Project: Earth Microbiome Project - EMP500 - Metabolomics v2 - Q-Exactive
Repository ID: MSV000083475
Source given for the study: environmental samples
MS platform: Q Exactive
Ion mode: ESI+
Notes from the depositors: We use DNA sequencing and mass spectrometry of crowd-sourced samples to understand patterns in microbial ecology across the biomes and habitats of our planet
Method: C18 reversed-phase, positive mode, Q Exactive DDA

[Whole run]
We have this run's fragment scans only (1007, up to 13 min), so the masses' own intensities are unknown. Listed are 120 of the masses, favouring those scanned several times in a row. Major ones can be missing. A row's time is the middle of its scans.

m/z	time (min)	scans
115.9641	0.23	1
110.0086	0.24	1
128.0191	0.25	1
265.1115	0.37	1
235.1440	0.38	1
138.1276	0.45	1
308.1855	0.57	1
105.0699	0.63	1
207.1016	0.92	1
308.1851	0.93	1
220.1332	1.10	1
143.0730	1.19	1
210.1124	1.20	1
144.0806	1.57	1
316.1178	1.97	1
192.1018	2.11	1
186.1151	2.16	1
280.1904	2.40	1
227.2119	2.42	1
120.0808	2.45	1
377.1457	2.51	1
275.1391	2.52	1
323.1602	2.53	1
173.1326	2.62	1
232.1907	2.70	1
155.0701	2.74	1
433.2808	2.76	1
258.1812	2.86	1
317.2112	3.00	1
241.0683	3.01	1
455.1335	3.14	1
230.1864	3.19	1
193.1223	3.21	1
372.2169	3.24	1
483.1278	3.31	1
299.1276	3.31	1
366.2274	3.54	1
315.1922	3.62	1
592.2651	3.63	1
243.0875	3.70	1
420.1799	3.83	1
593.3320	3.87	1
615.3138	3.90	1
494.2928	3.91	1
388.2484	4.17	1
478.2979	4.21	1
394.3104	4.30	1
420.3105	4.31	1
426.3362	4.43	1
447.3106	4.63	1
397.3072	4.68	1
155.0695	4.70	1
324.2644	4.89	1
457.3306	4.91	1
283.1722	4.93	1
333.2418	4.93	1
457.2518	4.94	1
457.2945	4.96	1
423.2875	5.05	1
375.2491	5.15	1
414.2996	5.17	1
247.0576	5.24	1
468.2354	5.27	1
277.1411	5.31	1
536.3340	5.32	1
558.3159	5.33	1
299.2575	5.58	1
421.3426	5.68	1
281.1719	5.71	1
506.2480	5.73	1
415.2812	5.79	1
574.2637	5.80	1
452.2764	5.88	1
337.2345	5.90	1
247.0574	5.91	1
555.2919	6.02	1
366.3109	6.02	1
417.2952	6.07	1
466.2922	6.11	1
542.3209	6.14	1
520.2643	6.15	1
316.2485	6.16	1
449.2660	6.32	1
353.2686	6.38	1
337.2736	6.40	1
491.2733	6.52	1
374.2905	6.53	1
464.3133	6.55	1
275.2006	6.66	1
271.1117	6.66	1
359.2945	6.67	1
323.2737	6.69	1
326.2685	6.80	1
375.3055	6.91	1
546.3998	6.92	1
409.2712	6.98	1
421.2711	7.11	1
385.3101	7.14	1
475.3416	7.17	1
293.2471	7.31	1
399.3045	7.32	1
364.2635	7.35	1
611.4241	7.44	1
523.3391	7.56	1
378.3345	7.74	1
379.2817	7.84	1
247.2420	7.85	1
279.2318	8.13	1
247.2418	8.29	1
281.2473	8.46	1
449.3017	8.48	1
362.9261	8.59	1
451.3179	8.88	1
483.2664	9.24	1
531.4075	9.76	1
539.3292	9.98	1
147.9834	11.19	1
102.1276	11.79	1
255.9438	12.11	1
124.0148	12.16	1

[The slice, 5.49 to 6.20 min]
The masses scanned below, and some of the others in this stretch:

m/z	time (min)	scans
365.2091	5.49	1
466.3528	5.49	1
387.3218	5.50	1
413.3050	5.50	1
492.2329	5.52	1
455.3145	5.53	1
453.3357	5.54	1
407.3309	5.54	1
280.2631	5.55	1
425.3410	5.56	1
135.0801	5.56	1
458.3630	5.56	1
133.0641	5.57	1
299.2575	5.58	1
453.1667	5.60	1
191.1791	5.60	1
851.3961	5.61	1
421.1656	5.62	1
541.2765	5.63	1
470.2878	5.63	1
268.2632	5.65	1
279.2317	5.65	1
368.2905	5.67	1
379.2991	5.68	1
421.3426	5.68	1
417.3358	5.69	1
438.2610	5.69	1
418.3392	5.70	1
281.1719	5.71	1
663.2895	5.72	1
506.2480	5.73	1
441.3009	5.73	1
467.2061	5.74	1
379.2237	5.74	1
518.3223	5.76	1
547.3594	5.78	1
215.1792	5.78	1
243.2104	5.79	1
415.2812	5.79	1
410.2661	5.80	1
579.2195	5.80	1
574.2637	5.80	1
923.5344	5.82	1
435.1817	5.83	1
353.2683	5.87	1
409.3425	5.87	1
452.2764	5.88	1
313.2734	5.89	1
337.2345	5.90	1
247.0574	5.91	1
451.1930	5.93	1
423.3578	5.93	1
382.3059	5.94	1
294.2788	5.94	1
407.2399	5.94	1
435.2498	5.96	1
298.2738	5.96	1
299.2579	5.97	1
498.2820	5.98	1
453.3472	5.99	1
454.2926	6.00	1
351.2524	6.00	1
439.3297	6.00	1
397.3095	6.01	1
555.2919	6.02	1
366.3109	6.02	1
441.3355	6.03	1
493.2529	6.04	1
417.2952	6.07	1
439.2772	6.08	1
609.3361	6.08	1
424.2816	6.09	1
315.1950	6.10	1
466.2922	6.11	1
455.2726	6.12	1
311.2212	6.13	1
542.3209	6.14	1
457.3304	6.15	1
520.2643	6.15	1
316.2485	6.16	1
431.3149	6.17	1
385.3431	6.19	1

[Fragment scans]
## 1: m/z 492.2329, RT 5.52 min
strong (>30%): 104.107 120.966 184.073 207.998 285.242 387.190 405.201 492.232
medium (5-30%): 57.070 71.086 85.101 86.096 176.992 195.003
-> Tentatively the lipid LPS 14:0 (C20H40NO9P, [M+Na]+).
Peak formulas, by exact mass: 492.232 C20H40NNaO9P+ (precursor); 405.201 C17H35NaO7P+ (C3H5NO2 lost); 387.190 C17H33NaO6P+ (C3H7NO3 lost); 285.242 C17H33O3+; 207.998 C3H8NNaO6P+; 195.003 C3H9NaO6P+; 176.992 C3H7NaO5P+; 104.107 C5H14NO+; 86.096 C5H12N+; 85.101 C6H13+; 71.086 C5H11+; 57.070 C4H9+

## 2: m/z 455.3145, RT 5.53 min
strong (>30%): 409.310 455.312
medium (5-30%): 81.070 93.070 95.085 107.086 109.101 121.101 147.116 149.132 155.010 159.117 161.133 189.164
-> Small ions: 161.133 C12H17+, 159.117 C12H15+, 149.132 C11H17+, 147.116 C11H15+, 121.101 C9H13+, 109.101 C8H13+, 107.086 C8H11+, 95.085 C7H11+, 93.070 C7H9+, 81.070 C6H9+.

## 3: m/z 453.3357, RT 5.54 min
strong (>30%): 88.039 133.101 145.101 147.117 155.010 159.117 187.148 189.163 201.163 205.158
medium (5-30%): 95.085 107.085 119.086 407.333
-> Composition C30H45O3+; not identified further. Likely class: Prenol lipids.
Peak formulas, by exact mass: 205.158 C14H21O+; 201.163 C15H21+; 189.163 C14H21+; 187.148 C14H19+; 159.117 C12H15+; 147.117 C11H15+; 145.101 C11H13+; 133.101 C10H13+; 119.086 C9H11+; 107.085 C8H11+; 95.085 C7H11+

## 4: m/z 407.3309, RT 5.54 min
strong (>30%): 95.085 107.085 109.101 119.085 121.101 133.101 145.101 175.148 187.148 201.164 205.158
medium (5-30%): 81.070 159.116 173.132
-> Composition C29H43O+; not identified further.
Peak formulas, by exact mass: 205.158 C14H21O+; 201.164 C15H21+; 187.148 C14H19+; 175.148 C13H19+; 173.132 C13H17+; 159.116 C12H15+; 145.101 C11H13+; 133.101 C10H13+; 121.101 C9H13+; 119.085 C9H11+; 109.101 C8H13+; 107.085 C8H11+; 95.085 C7H11+; 81.070 C6H9+

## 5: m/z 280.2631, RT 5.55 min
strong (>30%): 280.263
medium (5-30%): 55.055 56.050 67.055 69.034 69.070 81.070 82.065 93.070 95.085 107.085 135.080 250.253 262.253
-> Composition C18H34NO+; not identified further.
Peak formulas, by exact mass: 280.263 C18H34NO+ (precursor); 262.253 C18H32N+ (H2O lost); 250.253 C17H32N+ (CH2O lost); 135.080 C9H11O+; 107.085 C8H11+ (C10H23NO lost); 95.085 C7H11+ (C11H23NO lost); 93.070 C7H9+ (C11H25NO lost); 82.065 C5H8N+ (C13H26O lost); 81.070 C6H9+ (C12H25NO lost); 69.070 C5H9+; 69.034 C4H5O+; 67.055 C5H7+; 56.050 C3H6N+; 55.055 C4H7+

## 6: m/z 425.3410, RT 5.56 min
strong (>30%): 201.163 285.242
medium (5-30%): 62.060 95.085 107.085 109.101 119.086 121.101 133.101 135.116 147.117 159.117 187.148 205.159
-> Composition C29H45O2+; not identified further.
Peak formulas, by exact mass: 205.159 C14H21O+; 201.163 C15H21+; 187.148 C14H19+; 159.117 C12H15+; 147.117 C11H15+; 135.116 C10H15+; 133.101 C10H13+; 121.101 C9H13+; 119.086 C9H11+; 109.101 C8H13+; 107.085 C8H11+; 95.085 C7H11+

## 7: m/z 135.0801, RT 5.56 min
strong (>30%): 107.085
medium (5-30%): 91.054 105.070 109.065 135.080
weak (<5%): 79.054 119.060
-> Ion C9H11O+, likely [M+H]+ of C9H10O; structure open.
Candidates for C9H10O [M+H]+, with the chance of each: 3,4-Dimethylbenzaldehyde, Cc1ccc(C=O)cc1C (0.15); 2,4-Dimethylbenzaldehyde, Cc1ccc(C=O)c(C)c1 (0.07); 3,5-Dimethylbenzaldehyde, Cc1cc(C)cc(C=O)c1 (0.04); something else (0.74)
Peak formulas, by exact mass: 135.080 C9H11O+ (precursor); 109.065 C7H9O+ (C2H2 lost); 107.085 C8H11+ (CO lost); 105.070 C8H9+ (CH2O lost); 91.054 C7H7+ (C2H4O lost)

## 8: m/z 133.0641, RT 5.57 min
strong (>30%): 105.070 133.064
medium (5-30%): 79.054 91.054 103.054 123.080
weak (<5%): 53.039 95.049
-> Composition C9H9O+; not identified further. Likely class: Benzene and substituted derivatives.
Peak formulas, by exact mass: 133.064 C9H9O+ (precursor); 105.070 C8H9+ (CO lost); 103.054 C8H7+ (CH2O lost); 95.049 C6H7O+ (C3H2 lost); 91.054 C7H7+ (C2H2O lost); 79.054 C6H7+ (C3H2O lost)

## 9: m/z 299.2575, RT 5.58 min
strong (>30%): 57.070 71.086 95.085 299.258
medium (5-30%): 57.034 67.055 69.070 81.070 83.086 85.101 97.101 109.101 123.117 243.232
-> Composition C18H35O3+; not identified further. Likely class: Glycerolipids.
Peak formulas, by exact mass: 299.258 C18H35O3+ (precursor); 243.232 C15H31O2+ (C3H4O lost); 123.117 C9H15+ (C9H20O3 lost); 109.101 C8H13+ (C10H22O3 lost); 97.101 C7H13+; 95.085 C7H11+; 85.101 C6H13+; 83.086 C6H11+; 81.070 C6H9+; 71.086 C5H11+; 69.070 C5H9+; 67.055 C5H7+; 57.070 C4H9+; 57.034 C3H5O+

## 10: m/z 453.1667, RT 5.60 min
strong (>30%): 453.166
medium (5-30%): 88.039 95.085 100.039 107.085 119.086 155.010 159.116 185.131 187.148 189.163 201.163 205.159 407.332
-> Tentative composition C24H30KO6+.
Peak formulas, by exact mass: 453.166 C24H30KO6+ (precursor); 205.159 C14H21O+; 201.163 C15H21+; 189.163 C14H21+; 187.148 C14H19+; 159.116 C12H15+; 155.010 C5H8KO3+; 119.086 C9H11+; 107.085 C8H11+; 95.085 C7H11+

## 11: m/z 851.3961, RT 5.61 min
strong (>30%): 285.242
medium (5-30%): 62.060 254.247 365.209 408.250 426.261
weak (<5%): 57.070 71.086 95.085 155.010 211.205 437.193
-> Tentatively Eplerenone, COC(=O)C1C=C2CC(=O)CCC2(C)C23OC2CC2(C)C(CCC24CCC(=O)O4)C13 or a related isomer (C24H30O6, [2M+Na]+). Another ion of the same compound would help confirm this.
Peak formulas, by exact mass: 426.261 C23H38O7+•; 408.250 C23H36O6+•; 365.209 C22H30NaO3+; 285.242 C17H33O3+

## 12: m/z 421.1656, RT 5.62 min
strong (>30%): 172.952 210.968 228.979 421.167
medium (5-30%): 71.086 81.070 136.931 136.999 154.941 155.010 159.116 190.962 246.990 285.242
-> Small ions: 159.116 C12H15+, 81.070 C6H9+, 71.086 C5H11+.

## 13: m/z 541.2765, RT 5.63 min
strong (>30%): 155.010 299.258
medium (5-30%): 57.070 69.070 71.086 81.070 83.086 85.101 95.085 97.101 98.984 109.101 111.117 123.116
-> Tentatively the lipid LPI 15:0 (C24H47O12P, [M+H-H2O]+).
Peak formulas, by exact mass: 299.258 C18H35O3+; 155.010 C3H8O5P+; 123.116 C9H15+; 111.117 C8H15+; 109.101 C8H13+; 98.984 H4O4P+; 97.101 C7H13+; 95.085 C7H11+; 85.101 C6H13+; 83.086 C6H11+; 81.070 C6H9+; 71.086 C5H11+; 69.070 C5H9+; 57.070 C4H9+

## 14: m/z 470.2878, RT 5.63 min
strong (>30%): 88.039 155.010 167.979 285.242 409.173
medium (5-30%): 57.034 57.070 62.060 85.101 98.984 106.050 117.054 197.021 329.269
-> Tentative composition C21H45NO8P+. This scan alone may not settle the call.
Peak formulas, by exact mass: 329.269 C19H37O4+ (C2H8NO4P lost); 285.242 C17H33O3+ (C4H12NO5P lost); 197.021 C5H10O6P+; 155.010 C3H8O5P+; 117.054 C5H9O3+; 106.050 C3H8NO3+; 98.984 H4O4P+; 88.039 C3H6NO2+; 85.101 C6H13+; 62.060 C2H8NO+; 57.070 C4H9+; 57.034 C3H5O+

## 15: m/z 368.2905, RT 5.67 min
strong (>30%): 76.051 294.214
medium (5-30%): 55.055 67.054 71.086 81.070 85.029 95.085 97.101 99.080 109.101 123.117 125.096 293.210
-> Tentative composition C20H38N3O3+.
Peak formulas, by exact mass: 293.210 C18H29O3+ (C2H9N3 lost); 125.096 C8H13O+; 123.117 C9H15+; 109.101 C8H13+; 99.080 C6H11O+; 97.101 C7H13+; 95.085 C7H11+; 85.029 C4H5O2+; 81.070 C6H9+; 71.086 C5H11+; 67.054 C5H7+; 55.055 C4H7+

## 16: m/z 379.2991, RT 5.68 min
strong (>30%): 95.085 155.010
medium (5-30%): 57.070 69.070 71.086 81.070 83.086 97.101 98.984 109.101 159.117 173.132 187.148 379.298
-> Tentative composition C27H39O+. Another ion of the same compound would help confirm this.
Peak formulas, by exact mass: 379.298 C27H39O+ (precursor); 187.148 C14H19+ (C13H20O lost); 173.132 C13H17+; 159.117 C12H15+; 109.101 C8H13+; 97.101 C7H13+; 95.085 C7H11+; 83.086 C6H11+; 81.070 C6H9+; 71.086 C5H11+; 69.070 C5H9+; 57.070 C4H9+

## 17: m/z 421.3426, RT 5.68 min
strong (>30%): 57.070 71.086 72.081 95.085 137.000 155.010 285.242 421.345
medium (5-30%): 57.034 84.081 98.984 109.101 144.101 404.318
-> Small ions: 109.101 C8H13+, 95.085 C7H11+, 84.081 C5H10N+, 72.081 C4H10N+, 71.086 C5H11+, 57.070 C4H9+, 57.034 C3H5O+. Possible markers: 84.081 (lysine or pipecolate immonium).

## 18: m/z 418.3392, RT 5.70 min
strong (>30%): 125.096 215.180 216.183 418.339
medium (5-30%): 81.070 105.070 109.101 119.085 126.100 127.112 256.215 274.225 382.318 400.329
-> Composition C27H45O3+; not identified further. What was isolated is the M+1 isotope of that ion.

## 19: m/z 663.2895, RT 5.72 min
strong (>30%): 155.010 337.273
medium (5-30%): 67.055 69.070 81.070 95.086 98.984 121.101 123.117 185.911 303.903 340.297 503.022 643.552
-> Small ions: 123.117 C9H15+, 121.101 C9H13+, 95.086 C7H11+, 81.070 C6H9+, 69.070 C5H9+, 67.055 C5H7+.

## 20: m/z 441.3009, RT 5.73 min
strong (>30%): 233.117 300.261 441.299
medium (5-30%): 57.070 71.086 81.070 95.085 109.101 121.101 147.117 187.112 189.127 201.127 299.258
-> Composition C28H41O4+; not identified further. This scan alone may not settle the call.
Peak formulas, by exact mass: 441.299 C28H41O4+ (precursor); 299.258 C18H35O3+ (C10H6O lost); 233.117 C14H17O3+; 201.127 C14H17O+; 189.127 C13H17O+; 187.112 C13H15O+; 147.117 C11H15+; 121.101 C9H13+; 109.101 C8H13+; 95.085 C7H11+; 81.070 C6H9+; 71.086 C5H11+; 57.070 C4H9+

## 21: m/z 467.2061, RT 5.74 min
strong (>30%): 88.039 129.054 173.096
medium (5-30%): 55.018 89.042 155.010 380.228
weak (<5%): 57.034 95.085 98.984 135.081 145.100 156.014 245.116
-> Ion C27H31O7+, likely [M+H]+ of C27H30O7; structure open. Much of the strong signal is not assigned to this ion.

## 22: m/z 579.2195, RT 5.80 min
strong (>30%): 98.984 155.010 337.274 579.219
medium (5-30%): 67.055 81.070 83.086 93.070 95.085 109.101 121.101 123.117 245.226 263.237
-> Tentative formulas, best first: C25H40O13P+, score 0.45. Small ions: 123.117 C9H15+, 121.101 C9H13+, 109.101 C8H13+, 95.085 C7H11+, 93.070 C7H9+, 83.086 C6H11+, 81.070 C6H9+, 67.055 C5H7+.

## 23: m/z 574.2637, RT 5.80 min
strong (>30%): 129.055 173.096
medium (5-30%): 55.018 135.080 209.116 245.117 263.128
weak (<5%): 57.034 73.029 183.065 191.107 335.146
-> Tentative formulas, best first: C30H40NO10+, score 0.69. If C30H40NO10+: fragment formulas: 263.128 C15H19O4+, 245.117 C15H17O3+, 209.116 C12H17O3+, 183.065 C9H11O4+, 173.096 C12H13O+, 135.080 C9H11O+, 129.055 C6H9O3+, 55.018 C3H3O+.

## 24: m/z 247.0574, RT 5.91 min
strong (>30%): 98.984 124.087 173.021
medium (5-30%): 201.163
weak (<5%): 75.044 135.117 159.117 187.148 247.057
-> Composition C6H16O8P+; not identified further. Another ion of the same compound would help confirm this.
Peak formulas, by exact mass: 247.057 C6H16O8P+ (precursor); 173.021 C3H10O6P+ (C3H6O2 lost); 98.984 H4O4P+ (C6H12O4 lost)

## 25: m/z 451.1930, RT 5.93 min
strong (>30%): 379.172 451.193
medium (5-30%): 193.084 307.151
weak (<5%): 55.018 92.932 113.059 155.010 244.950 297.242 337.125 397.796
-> [M+Na]+ of C21H32O9; probably Ebecryl 53, C=CC(=O)OCCCOCC(COCCCOC(=O)C=C)OCCCOC(=O)C=C or a near isomer.
Candidates for C21H32O9 [M+Na]+, with the chance of each: Ebecryl 53, C=CC(=O)OCCCOCC(COCCCOC(=O)C=C)OCCCOC(=O)C=C (0.35); C=CC(=O)OC(C)COCC(COCC(C)OC(=O)C=C)OCC(C)OC(=O)C=C (0.17); C=CC(=O)OCC(C)OCC(COC(C)COC(=O)C=C)OC(C)COC(=O)C=C (0.10); C=CC(=O)OCCC(O)C(CC)(C(O)CCOC(=O)C=C)C(O)CCOC(=O)C=C (0.05); something else (0.33)
Peak formulas, by exact mass: 451.193 C21H32NaO9+ (precursor); 379.172 C18H28NaO7+ (C3H4O2 lost); 307.151 C15H24NaO5+ (C6H8O4 lost); 193.084 C9H14NaO3+; 113.059 C6H9O2+; 55.018 C3H3O+

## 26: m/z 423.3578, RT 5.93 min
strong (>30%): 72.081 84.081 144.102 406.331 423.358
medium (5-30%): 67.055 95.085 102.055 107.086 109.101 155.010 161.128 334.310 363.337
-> Ion C25H47N2O3+, likely [M+H]+ of C25H46N2O3; structure open.
Peak formulas, by exact mass: 423.358 C25H47N2O3+ (precursor); 406.331 C25H44NO3+ (NH3 lost); 363.337 C23H43N2O+ (C2H4O2 lost); 334.310 C22H40NO+ (C3H7NO2 lost); 161.128 C7H17N2O2+; 144.102 C7H14NO2+; 109.101 C8H13+; 107.086 C8H11+; 102.055 C4H8NO2+; 95.085 C7H11+; 84.081 C5H10N+; 72.081 C4H10N+; 67.055 C5H7+

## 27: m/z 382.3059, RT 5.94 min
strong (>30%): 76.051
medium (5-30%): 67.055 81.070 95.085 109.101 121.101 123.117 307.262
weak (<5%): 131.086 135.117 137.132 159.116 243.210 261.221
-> Tentative composition C21H40N3O3+.
Peak formulas, by exact mass: 307.262 C20H35O2+ (CH5N3O lost); 261.221 C18H29O+ (C3H11N3O2 lost); 243.210 C18H27+; 137.132 C10H17+; 135.117 C10H15+; 131.086 C10H11+; 123.117 C9H15+; 121.101 C9H13+; 109.101 C8H13+; 95.085 C7H11+; 81.070 C6H9+; 67.055 C5H7+

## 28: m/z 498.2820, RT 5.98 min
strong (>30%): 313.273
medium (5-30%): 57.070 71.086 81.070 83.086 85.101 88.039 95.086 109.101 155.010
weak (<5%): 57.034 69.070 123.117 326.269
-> Composition C22H45NO9P+; not identified further.
Peak formulas, by exact mass: 326.269 C19H36NO3+ (C3H9O6P lost); 313.273 C19H37O3+ (C3H8NO6P lost); 155.010 C3H8O5P+; 109.101 C8H13+; 95.086 C7H11+; 88.039 C3H6NO2+; 85.101 C6H13+; 83.086 C6H11+; 81.070 C6H9+; 71.086 C5H11+; 69.070 C5H9+; 57.070 C4H9+; 57.034 C3H5O+

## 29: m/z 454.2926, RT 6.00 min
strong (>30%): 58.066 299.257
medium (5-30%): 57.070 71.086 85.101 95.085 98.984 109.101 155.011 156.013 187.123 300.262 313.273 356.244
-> Ion C21H45NO7P+, likely [M+H]+ of C21H44NO7P; structure open. Likely class: Glycerophospholipids.
Candidates for C21H44NO7P [M+H]+, with the chance of each: CCC(C)CCCCCCCCCCC(=O)OCC(O)COP(=O)(O)OCCNC (0.14); CCCCCCCCCCCCCCC(=O)OCC(O)COP(=O)(O)OCCNC (in silico) (0.12); something else (0.74)
Peak formulas, by exact mass: 313.273 C19H37O3+ (C2H8NO4P lost); 299.257 C18H35O3+ (C3H10NO4P lost); 155.011 C3H8O5P+; 109.101 C8H13+; 98.984 H4O4P+; 95.085 C7H11+; 85.101 C6H13+; 71.086 C5H11+; 58.066 C3H8N+; 57.070 C4H9+

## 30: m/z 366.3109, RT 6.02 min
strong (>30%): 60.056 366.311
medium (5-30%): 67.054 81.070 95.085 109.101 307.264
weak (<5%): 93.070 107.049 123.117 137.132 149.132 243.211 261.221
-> Tentative formulas, best first: C21H40N3O2+, score 0.58. If right, neutral C21H39N3O2, [M+H]+. If C21H40N3O2+: peaks explained: 307.264 C20H35O2+, 261.221 C18H29O+, 137.132 C10H17+, 109.101 C8H13+, 95.085 C7H11+, 81.070 C6H9+, 67.054 C5H7+.

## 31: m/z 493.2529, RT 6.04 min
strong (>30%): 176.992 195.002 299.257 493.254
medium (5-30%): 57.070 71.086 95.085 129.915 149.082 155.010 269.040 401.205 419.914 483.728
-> Lipid LPG 15:0 (C21H43O9P, [M+Na]+); chains and positions are not fixed.
Peak formulas, by exact mass: 493.254 C21H43NaO9P+ (precursor); 299.257 C18H35O3+ (C3H8NaO6P lost); 269.040 C6H15NaO8P+; 195.002 C3H9NaO6P+; 176.992 C3H7NaO5P+; 95.085 C7H11+; 71.086 C5H11+; 57.070 C4H9+

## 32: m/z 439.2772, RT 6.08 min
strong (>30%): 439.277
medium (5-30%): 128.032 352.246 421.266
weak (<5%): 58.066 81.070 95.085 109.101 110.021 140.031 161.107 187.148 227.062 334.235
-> Ion C21H40N2NaO6+, likely [M+Na]+ of C21H40N2O6; structure open. Likely class: Carboxylic acids and derivatives.
Candidates for C21H40N2O6 [M+Na]+, with the chance of each: CCCCCCCCCCCCCC(O)CC(=O)NCC(=O)NC(CO)C(=O)O (in silico) (0.07); CC(C)CCCCCCCCCCC(O)CC(=O)NCC(=O)NC(CO)C(=O)O (in silico) (0.05); something else (0.88)
Peak formulas, by exact mass: 439.277 C21H40N2NaO6+ (precursor); 421.266 C21H38N2NaO5+ (H2O lost); 352.246 C18H35NNaO4+ (C3H5NO2 lost); 334.235 C18H33NNaO3+ (C3H7NO3 lost); 187.148 C14H19+; 161.107 C10H13N2+; 140.031 C4H7NNaO3+; 128.032 C3H7NNaO3+; 110.021 C3H5NNaO2+; 109.101 C8H13+; 95.085 C7H11+; 81.070 C6H9+; 58.066 C3H8N+

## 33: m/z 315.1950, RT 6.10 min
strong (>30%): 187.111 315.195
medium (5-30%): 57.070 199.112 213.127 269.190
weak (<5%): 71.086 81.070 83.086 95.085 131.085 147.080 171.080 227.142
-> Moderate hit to 1,4a-dimethyl-9-oxo-7-propan-2-yl-3,4,10,10a-tetrahydro-2H-phenanthrene-1-carboxylic acid, CC(C)c1ccc2c(c1)C(=O)CC1C(C)(C(=O)O)CCCC21C; C20H26O3 as [M+H]+. The formula is firmer than the structure.
Peak formulas, by exact mass: 315.195 C20H27O3+ (precursor); 269.190 C19H25O+ (CH2O2 lost); 227.142 C16H19O+ (C4H8O2 lost); 213.127 C15H17O+ (C5H10O2 lost); 199.112 C14H15O+ (C6H12O2 lost); 187.111 C13H15O+ (C7H12O2 lost); 171.080 C12H11O+ (C8H16O2 lost); 147.080 C10H11O+ (C10H16O2 lost); 131.085 C10H11+ (C10H16O3 lost)

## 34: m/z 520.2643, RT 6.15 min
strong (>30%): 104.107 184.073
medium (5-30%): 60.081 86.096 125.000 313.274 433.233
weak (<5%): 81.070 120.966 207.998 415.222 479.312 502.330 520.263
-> Composition C22H44NNaO9P+; not identified further.
Peak formulas, by exact mass: 520.263 C22H44NNaO9P+ (precursor); 433.233 C19H39NaO7P+ (C3H5NO2 lost); 415.222 C19H37NaO6P+ (C3H7NO3 lost); 313.274 C19H37O3+; 207.998 C3H8NNaO6P+; 104.107 C5H14NO+; 86.096 C5H12N+; 60.081 C3H10N+

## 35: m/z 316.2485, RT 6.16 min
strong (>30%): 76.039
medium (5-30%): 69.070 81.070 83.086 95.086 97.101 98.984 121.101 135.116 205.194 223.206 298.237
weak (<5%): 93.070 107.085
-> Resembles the [M+H]+ spectrum of 3-hydroxyhexadecanoyl glycine (CCCCCCCCCCCCCC(O)CC(=O)NCC(=O)O, m/z 330.2639); the precursor differs by -CH2. Likely C17H33NO4, observed as [M+H]+. Reads as one CH2 fewer (demethylated form or lower homolog).
Peak formulas, by exact mass: 298.237 C17H32NO3+ (H2O lost); 223.206 C15H27O+ (C2H7NO3 lost); 205.194 C15H25+; 135.116 C10H15+; 121.101 C9H13+; 107.085 C8H11+; 97.101 C7H13+; 95.086 C7H11+; 93.070 C7H9+; 83.086 C6H11+; 81.070 C6H9+; 76.039 C2H6NO2+; 69.070 C5H9+

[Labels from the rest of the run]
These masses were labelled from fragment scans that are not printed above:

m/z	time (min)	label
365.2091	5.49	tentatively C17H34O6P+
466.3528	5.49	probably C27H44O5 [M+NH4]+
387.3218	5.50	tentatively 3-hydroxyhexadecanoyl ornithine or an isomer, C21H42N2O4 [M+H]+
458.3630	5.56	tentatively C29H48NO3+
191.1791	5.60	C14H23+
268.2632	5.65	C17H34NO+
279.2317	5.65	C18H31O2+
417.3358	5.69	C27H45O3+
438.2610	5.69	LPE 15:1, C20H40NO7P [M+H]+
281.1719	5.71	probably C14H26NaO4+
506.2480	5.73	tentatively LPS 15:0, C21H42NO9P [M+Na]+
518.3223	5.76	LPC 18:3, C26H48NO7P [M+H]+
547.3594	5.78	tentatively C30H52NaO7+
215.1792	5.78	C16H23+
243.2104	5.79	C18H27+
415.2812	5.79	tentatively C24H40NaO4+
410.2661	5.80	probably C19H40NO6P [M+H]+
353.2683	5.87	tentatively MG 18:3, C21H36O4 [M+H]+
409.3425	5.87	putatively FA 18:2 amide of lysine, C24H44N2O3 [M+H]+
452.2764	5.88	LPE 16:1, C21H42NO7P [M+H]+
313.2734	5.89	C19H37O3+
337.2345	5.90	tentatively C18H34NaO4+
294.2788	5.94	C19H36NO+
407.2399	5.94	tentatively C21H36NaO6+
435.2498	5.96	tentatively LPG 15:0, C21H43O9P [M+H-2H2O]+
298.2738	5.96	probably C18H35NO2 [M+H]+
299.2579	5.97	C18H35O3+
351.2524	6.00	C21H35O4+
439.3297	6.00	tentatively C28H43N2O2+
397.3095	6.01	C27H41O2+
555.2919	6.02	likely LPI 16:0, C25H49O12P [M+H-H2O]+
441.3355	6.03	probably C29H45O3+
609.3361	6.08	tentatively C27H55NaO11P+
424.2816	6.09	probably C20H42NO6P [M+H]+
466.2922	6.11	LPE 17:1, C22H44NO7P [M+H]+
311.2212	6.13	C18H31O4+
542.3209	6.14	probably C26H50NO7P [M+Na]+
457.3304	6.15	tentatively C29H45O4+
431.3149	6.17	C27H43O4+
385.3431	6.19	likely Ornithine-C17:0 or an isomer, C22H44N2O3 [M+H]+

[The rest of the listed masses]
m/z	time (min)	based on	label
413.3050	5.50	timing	probably [M+H-2H2O]+ of the molecule that gives 466.3528 (C27H44O5)
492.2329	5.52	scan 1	tentatively LPS 14:0, C20H40NO9P [M+Na]+
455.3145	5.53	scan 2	unassigned
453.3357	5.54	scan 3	C30H45O3+
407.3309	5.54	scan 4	C29H43O+
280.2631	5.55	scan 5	C18H34NO+
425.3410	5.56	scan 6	C29H45O2+
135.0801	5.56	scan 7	probably C9H10O [M+H]+
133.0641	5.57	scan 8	C9H9O+
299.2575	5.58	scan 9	C18H35O3+
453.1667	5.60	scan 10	tentatively C24H30KO6+
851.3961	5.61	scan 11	tentatively Eplerenone or an isomer, C24H30O6 [2M+Na]+
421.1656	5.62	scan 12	unassigned
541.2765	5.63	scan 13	tentatively LPI 15:0, C24H47O12P [M+H-H2O]+
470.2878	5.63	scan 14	tentatively C21H45NO8P+
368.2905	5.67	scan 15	tentatively C20H38N3O3+
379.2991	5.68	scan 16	tentatively C27H39O+
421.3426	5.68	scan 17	unassigned
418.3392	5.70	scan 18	perhaps an isotope peak of C27H45O3+
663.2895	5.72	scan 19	unassigned
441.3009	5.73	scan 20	probably C28H41O4+
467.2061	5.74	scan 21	probably C27H30O7 [M+H]+ (the spectrum may be mixed)
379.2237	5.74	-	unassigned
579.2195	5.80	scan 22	unassigned
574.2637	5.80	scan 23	unassigned
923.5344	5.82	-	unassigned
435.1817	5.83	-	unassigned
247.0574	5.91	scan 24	probably C6H16O8P+
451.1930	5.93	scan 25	likely Ebecryl 53 or an isomer, C21H32O9 [M+Na]+
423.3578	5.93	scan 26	probably C25H46N2O3 [M+H]+
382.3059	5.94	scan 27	tentatively C21H40N3O3+
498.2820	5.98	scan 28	C22H45NO9P+
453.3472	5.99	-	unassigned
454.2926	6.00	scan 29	probably C21H44NO7P [M+H]+
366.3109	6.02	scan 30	unassigned
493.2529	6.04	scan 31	LPG 15:0, C21H43O9P [M+Na]+
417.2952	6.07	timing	probably [M+H]+ of the molecule that gives 439.2772 (C21H40N2O6)
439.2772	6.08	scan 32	probably C21H40N2O6 [M+Na]+
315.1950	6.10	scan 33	tentatively 1,4a-dimethyl-9-oxo-7-propan-2-yl-3,4,10,10a-tetrahydro-2H-phenanthrene-1-carboxylic acid or an isomer, C20H26O3 [M+H]+
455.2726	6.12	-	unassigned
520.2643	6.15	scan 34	C22H44NNaO9P+
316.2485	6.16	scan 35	probably C17H33NO4 [M+H]+

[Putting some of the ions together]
- At 5.49 min, 2 masses probably come from one molecule, C27H44O5: 466.3528 [M+NH4]+ and 413.3050 [M+H-2H2O]+.
- At 6.08 min, 2 masses probably come from one molecule, C21H40N2O6: 439.2772 [M+Na]+ and 417.2952 [M+H]+.